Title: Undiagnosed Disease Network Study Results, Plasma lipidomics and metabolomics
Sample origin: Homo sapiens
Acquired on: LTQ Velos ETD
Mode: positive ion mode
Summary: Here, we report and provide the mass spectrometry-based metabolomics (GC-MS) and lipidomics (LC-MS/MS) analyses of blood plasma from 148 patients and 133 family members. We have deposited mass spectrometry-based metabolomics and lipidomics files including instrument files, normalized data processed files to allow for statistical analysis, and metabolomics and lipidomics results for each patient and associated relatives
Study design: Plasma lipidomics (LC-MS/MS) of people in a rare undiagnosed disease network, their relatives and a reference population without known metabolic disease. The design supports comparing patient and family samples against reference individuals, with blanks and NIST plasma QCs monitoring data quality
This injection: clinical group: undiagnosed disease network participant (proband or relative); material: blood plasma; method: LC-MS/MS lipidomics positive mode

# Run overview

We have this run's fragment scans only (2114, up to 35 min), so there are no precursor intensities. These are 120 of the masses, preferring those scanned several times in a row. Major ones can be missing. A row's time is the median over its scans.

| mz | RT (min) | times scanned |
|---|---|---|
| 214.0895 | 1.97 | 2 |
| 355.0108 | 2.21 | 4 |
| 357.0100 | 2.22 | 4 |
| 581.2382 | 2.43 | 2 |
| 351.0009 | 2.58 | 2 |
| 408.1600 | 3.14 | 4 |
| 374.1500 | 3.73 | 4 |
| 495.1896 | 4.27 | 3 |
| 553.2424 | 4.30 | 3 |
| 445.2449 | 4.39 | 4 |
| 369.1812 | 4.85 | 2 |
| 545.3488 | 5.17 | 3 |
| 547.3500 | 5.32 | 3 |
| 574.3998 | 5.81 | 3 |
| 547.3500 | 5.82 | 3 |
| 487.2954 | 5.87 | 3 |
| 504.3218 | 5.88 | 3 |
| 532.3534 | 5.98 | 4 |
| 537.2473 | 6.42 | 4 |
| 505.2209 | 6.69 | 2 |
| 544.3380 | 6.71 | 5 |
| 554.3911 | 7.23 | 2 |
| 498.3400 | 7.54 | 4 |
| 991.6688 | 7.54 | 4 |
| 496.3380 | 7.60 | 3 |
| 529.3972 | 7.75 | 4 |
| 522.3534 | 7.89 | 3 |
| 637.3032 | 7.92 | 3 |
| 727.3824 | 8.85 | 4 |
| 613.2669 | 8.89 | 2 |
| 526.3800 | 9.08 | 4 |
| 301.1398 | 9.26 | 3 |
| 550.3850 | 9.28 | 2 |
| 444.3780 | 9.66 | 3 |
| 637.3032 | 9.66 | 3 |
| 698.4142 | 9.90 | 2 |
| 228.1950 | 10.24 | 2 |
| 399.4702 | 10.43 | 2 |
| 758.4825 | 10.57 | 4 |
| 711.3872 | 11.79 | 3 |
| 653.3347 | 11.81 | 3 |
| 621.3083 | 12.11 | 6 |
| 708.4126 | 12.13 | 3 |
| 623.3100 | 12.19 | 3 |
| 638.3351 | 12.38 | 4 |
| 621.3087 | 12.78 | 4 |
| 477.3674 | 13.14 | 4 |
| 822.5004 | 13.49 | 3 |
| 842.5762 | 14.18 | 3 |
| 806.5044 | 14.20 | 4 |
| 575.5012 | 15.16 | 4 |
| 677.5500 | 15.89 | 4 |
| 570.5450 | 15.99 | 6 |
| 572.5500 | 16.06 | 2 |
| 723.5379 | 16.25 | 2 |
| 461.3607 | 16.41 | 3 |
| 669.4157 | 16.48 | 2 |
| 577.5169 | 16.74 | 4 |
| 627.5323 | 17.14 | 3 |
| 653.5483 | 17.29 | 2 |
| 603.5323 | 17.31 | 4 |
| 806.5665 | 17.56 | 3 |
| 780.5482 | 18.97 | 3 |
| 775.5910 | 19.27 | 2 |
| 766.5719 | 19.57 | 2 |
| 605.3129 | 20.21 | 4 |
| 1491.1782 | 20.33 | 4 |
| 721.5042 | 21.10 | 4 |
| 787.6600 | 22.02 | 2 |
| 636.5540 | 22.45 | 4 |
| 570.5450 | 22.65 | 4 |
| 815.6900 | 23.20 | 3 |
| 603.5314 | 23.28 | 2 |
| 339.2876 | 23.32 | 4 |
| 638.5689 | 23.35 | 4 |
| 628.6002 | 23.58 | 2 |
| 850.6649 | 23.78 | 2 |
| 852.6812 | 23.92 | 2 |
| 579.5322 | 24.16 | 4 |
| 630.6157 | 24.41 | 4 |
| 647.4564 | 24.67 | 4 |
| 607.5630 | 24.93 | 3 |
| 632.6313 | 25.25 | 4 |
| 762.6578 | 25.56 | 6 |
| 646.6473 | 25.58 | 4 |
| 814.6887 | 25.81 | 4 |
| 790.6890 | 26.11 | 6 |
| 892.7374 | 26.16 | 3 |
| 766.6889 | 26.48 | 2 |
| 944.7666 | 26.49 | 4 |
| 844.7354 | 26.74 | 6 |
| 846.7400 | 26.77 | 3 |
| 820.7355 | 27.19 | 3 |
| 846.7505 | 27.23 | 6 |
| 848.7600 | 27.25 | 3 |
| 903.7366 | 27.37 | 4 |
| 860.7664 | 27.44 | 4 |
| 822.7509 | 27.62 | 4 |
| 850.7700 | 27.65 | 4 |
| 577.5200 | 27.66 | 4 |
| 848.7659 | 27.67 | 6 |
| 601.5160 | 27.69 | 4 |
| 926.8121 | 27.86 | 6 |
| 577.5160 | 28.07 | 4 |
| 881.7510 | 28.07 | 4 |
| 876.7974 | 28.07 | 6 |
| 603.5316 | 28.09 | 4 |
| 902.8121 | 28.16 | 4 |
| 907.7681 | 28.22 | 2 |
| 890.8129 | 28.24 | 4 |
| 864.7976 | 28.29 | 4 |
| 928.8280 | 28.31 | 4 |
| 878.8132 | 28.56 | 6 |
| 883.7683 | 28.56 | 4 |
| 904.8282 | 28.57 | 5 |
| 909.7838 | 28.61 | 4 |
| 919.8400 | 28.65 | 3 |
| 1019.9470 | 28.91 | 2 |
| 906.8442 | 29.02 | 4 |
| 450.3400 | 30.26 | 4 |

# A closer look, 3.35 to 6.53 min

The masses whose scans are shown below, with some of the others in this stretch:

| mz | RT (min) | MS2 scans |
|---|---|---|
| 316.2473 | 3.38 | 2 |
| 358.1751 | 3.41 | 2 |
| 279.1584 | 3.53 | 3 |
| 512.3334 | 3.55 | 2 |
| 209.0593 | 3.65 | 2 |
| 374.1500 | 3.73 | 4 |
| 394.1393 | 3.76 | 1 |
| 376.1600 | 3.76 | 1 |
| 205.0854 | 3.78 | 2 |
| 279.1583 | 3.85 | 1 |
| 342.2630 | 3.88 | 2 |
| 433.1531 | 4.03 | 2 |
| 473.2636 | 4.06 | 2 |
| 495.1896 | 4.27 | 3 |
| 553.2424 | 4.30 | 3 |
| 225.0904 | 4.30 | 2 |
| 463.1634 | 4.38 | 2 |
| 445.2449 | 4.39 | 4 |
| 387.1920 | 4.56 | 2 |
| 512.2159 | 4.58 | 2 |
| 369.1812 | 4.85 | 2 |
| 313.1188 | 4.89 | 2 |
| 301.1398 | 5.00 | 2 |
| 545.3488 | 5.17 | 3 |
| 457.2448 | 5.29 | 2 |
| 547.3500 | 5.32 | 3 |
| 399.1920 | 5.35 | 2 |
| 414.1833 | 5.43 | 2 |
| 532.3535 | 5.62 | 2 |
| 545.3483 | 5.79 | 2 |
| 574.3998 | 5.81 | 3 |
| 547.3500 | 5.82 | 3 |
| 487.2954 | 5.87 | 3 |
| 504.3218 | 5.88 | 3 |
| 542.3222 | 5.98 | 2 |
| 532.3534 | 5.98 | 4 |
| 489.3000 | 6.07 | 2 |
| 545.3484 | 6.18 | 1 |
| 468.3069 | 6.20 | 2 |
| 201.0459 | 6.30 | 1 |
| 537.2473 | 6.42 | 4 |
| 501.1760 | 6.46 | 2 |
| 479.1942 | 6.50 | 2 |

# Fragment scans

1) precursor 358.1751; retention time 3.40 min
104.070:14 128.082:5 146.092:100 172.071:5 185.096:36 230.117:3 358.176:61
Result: Formula C19H23N3O4 ([M+H]+), rings plus double bonds: 10. No structure assigned.
Fragment ions: m/z 104.070 C4H10NO2+; m/z 128.082 C5H10N3O+; m/z 146.092 C5H12N3O2+; m/z 172.071 C6H10N3O3+ (loss of C13H14O); m/z 185.096 C13H13O+ (loss of C6H11N3O3); m/z 358.176 C19H24N3O4+ precursor

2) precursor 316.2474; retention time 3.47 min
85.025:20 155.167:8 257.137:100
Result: Ion formula C17H34NO4+; adduct and structure open. A better scan would help confirm this. Some main peaks are unassigned, so the spectrum may be mixed.

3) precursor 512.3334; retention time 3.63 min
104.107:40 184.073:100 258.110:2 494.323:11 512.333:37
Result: A weak lead: LPC 16:0;O, C24H50NO8P, [M+H]+. Estimated probability 0.99.
Fragment ions: m/z 104.107 C5H14NO+; m/z 184.073 C5H15NO4P+; m/z 494.323 C24H49NO7P+ (loss of H2O); m/z 512.333 C24H51NO8P+ precursor

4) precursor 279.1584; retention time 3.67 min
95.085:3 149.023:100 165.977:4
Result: Ion C16H23O4+, likely [M+H]+ of C16H22O4; structure open. Estimated probability 0.83. Class: Benzene and substituted derivatives.
Structure candidates for C16H22O4 [M+H]+, most likely first: Dibutyl phthalate, CCCCOC(=O)c1ccccc1C(=O)OCCCC 32%; Diisobutyl phthalate, CC(C)COC(=O)c1ccccc1C(=O)OCC(C)C 8%; Octyl hydrogen phthalate, CCCCCCCCOC(=O)c1ccccc1C(=O)O 5%; other 55%
Fragment ions: m/z 149.023 C8H5O3+ (loss of C8H18O)

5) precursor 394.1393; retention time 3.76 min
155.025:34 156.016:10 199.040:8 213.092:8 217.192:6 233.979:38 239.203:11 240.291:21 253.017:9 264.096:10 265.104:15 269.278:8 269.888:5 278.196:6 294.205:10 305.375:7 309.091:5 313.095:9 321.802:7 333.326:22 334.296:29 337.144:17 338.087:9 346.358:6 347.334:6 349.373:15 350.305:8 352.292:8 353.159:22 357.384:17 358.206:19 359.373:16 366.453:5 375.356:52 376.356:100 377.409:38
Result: Ion formula probably C19H22ClN5NaO+. This ion alone may not settle the call.

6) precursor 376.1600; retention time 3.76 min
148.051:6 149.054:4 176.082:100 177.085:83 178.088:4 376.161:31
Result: Ion C17H22N5O5+, likely [M+H]+ of C17H21N5O5; structure open. Estimated probability 0.71.
Fragment ions: m/z 148.051 C7H6N3O+; m/z 176.082 C9H10N3O+; m/z 376.161 C17H22N5O5+ precursor

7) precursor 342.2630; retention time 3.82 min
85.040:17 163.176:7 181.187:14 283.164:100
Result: Ion formula probably C19H36NO4+. A better scan would help confirm this. Some main peaks are unassigned, so the spectrum may be mixed.

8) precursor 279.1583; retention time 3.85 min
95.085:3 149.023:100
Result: Ion C16H23O4+, likely [M+H]+ of C16H22O4; structure open. Estimated probability 0.83. Class: Benzene and substituted derivatives.
Fragment ions: m/z 149.023 C8H5O3+ (loss of C8H18O)

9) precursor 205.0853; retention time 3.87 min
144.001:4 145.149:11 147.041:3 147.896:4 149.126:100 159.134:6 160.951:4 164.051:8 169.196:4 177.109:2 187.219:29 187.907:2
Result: Ion formula C12H13O3+; adduct and structure open. A better scan would help confirm this. Some main peaks are unassigned, so the spectrum may be mixed.

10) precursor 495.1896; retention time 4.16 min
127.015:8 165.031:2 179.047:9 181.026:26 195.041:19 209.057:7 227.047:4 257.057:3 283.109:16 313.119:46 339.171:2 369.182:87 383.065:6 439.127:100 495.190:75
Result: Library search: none. Ranked ion formulas (unconfirmed): C21H37O9P2+ 0.59. Top candidate: [M+H]+ of C21H36O9P2. Under C21H37O9P2+: peaks explained: 439.127 C17H29O9P2+, 383.065 C13H21O9P2+, 369.182 C19H30O5P+, 313.119 C15H22O5P+, 283.109 C14H20O4P+, 227.047 C10H12O4P+, 209.057 C7H14O5P+, 195.041 C6H12O5P+, 181.026 C5H10O5P+, 179.047 C6H12O4P+, 127.015 C2H8O4P+. Losses from the precursor: C4H8 to 439.127.

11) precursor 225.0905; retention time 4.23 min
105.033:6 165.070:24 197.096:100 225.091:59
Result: Tentatively methyl 2-hydroxy-2,2-diphenylacetate, COC(=O)C(O)(c1ccccc1)c1ccccc1 (C15H14O3, [M+H-H2O]+). Estimated probability 0.69.
Structure candidates for C15H14O3 [M+H-H2O]+, most likely first: methyl 2-hydroxy-2,2-diphenylacetate, COC(=O)C(O)(c1ccccc1)c1ccccc1 69%; other 31%
Fragment ions: m/z 105.033 C7H5O+ (loss of C8H8O); m/z 165.070 C13H9+ (loss of C2H4O2); m/z 197.096 C14H13O+ (loss of CO); m/z 225.091 C15H13O2+ precursor

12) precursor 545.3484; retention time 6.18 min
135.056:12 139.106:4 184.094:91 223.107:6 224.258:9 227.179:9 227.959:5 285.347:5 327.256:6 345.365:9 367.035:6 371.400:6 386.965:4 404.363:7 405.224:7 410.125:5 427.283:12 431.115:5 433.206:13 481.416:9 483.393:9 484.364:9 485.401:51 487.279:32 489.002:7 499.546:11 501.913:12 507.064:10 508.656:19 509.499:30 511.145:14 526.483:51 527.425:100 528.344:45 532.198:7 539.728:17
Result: Ion formula probably C31H50N2O4P+. This ion alone may not settle the call. Some main peaks are unassigned, so the spectrum may be mixed.

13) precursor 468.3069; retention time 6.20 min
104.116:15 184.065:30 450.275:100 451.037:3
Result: Ion formula probably C22H47NO7P+.

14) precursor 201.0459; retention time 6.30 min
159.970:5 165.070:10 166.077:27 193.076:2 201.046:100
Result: Ion formula C13H10Cl+; adduct and structure open. Estimated probability 1.00. Class: Benzene and substituted derivatives.
Fragment ions: m/z 165.070 C13H9+ (loss of HCl); m/z 166.077 C13H10+•; m/z 201.046 C13H10Cl+ precursor

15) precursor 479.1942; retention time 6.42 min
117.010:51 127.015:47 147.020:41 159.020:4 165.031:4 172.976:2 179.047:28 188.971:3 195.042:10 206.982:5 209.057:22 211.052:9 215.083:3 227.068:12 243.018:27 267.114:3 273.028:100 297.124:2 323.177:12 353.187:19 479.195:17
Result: Ion C21H37O8P2+, likely [M+H]+ of C21H36O8P2; structure open. Estimated probability 0.81.
Structure candidates for C21H36O8P2 [M+H]+, most likely first: COP(=O)(OC)OCC1(CO)COP(Oc2ccc(C(C)(C)C)cc2C(C)(C)C)OC1 (in silico) 13%; other 87%
Fragment ions: m/z 127.015 C2H8O4P+; m/z 147.020 C5H8O3P+; m/z 159.020 C6H8O3P+; m/z 165.031 C5H10O4P+; m/z 179.047 C6H12O4P+; m/z 195.042 C6H12O5P+; m/z 206.982 C2H9O7P2+; m/z 209.057 C7H14O5P+; m/z 211.052 C10H12O3P+; m/z 243.018 C6H13O6P2+; m/z 273.028 C7H15O7P2+; m/z 323.177 C18H28O3P+ (loss of C3H9O5P); m/z 353.187 C19H30O4P+ (loss of C2H7O4P); m/z 479.195 C21H37O8P2+ precursor

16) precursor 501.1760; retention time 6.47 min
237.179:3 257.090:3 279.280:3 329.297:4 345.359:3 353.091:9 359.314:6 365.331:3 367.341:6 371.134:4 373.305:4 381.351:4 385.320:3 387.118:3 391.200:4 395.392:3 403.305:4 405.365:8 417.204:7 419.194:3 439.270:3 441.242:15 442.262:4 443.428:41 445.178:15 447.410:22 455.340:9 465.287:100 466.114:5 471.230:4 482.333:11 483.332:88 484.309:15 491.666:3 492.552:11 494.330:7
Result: Elutes with scan 15, and the two masses fit one molecule, C21H36O8P2, as [M+H]+ there and [M+Na]+ here. The ion is then C21H36NaO8P2+.

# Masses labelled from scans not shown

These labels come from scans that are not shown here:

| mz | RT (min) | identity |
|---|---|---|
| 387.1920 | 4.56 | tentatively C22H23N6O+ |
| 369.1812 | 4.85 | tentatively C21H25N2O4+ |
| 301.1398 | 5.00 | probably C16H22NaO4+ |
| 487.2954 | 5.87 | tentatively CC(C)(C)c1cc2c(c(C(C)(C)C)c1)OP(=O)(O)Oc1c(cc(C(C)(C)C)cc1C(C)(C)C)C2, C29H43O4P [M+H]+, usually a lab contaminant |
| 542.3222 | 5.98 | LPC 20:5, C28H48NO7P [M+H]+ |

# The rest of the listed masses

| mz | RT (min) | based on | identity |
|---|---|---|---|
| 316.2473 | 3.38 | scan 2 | probably C17H34NO4+ (the spectrum may be mixed) |
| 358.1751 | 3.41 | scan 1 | probably C19H23N3O4 [M+H]+ |
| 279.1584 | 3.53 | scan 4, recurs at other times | probably C16H22O4 [M+H]+ (perhaps background, or a peak's tail) |
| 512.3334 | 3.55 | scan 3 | tentatively LPC 16:0;O, C24H50NO8P [M+H]+ |
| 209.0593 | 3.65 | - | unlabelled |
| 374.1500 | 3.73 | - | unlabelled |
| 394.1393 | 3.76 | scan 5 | tentatively C19H22ClN5NaO+ |
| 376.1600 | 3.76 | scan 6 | probably C17H21N5O5 [M+H]+ |
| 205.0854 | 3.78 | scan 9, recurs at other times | probably C12H13O3+ (the spectrum may be mixed) (perhaps background, or a peak's tail) |
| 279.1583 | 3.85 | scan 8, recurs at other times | probably C16H22O4 [M+H]+ (perhaps background, or a peak's tail) |
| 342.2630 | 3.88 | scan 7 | tentatively C19H36NO4+ (the spectrum may be mixed) |
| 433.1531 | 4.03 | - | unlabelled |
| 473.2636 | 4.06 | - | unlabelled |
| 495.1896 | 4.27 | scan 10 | unlabelled |
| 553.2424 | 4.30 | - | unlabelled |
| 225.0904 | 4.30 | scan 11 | tentatively methyl 2-hydroxy-2,2-diphenylacetate, C15H14O3 [M+H-H2O]+ |
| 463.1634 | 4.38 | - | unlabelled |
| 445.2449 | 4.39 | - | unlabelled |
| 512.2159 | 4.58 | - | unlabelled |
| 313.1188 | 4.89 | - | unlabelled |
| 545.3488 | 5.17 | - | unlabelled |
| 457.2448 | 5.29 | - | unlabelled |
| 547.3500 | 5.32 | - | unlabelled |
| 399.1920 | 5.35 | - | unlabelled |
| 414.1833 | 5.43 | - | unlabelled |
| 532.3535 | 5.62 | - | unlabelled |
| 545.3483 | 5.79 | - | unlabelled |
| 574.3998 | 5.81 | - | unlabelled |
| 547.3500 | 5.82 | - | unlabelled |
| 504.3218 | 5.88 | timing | probably [M+NH4]+ of the molecule that gives 487.2954 (C29H43O4P), usually a lab contaminant |
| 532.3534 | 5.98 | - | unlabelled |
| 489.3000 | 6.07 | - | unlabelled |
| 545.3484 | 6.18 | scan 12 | tentatively C31H50N2O4P+ (the spectrum may be mixed) |
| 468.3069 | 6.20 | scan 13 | tentatively C22H47NO7P+ |
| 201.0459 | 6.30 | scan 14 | C13H10Cl+ |
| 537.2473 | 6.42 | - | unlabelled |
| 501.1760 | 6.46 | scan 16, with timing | probably [M+Na]+ of the molecule that gives 479.1942 (C21H36O8P2) |
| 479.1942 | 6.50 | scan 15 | probably C21H36O8P2 [M+H]+ |

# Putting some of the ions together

- At 5.87 min, 2 masses probably come from one molecule, tentatively CC(C)(C)c1cc2c(c(C(C)(C)C)c1)OP(=O)(O)Oc1c(cc(C(C)(C)C)cc1C(C)(C)C)C2 (C29H43O4P), usually a lab contaminant: 487.2954 [M+H]+ and 504.3218 [M+NH4]+.
- At 6.50 min, 2 masses probably come from one molecule, C21H36O8P2: 479.1942 [M+H]+ and 501.1760 [M+Na]+.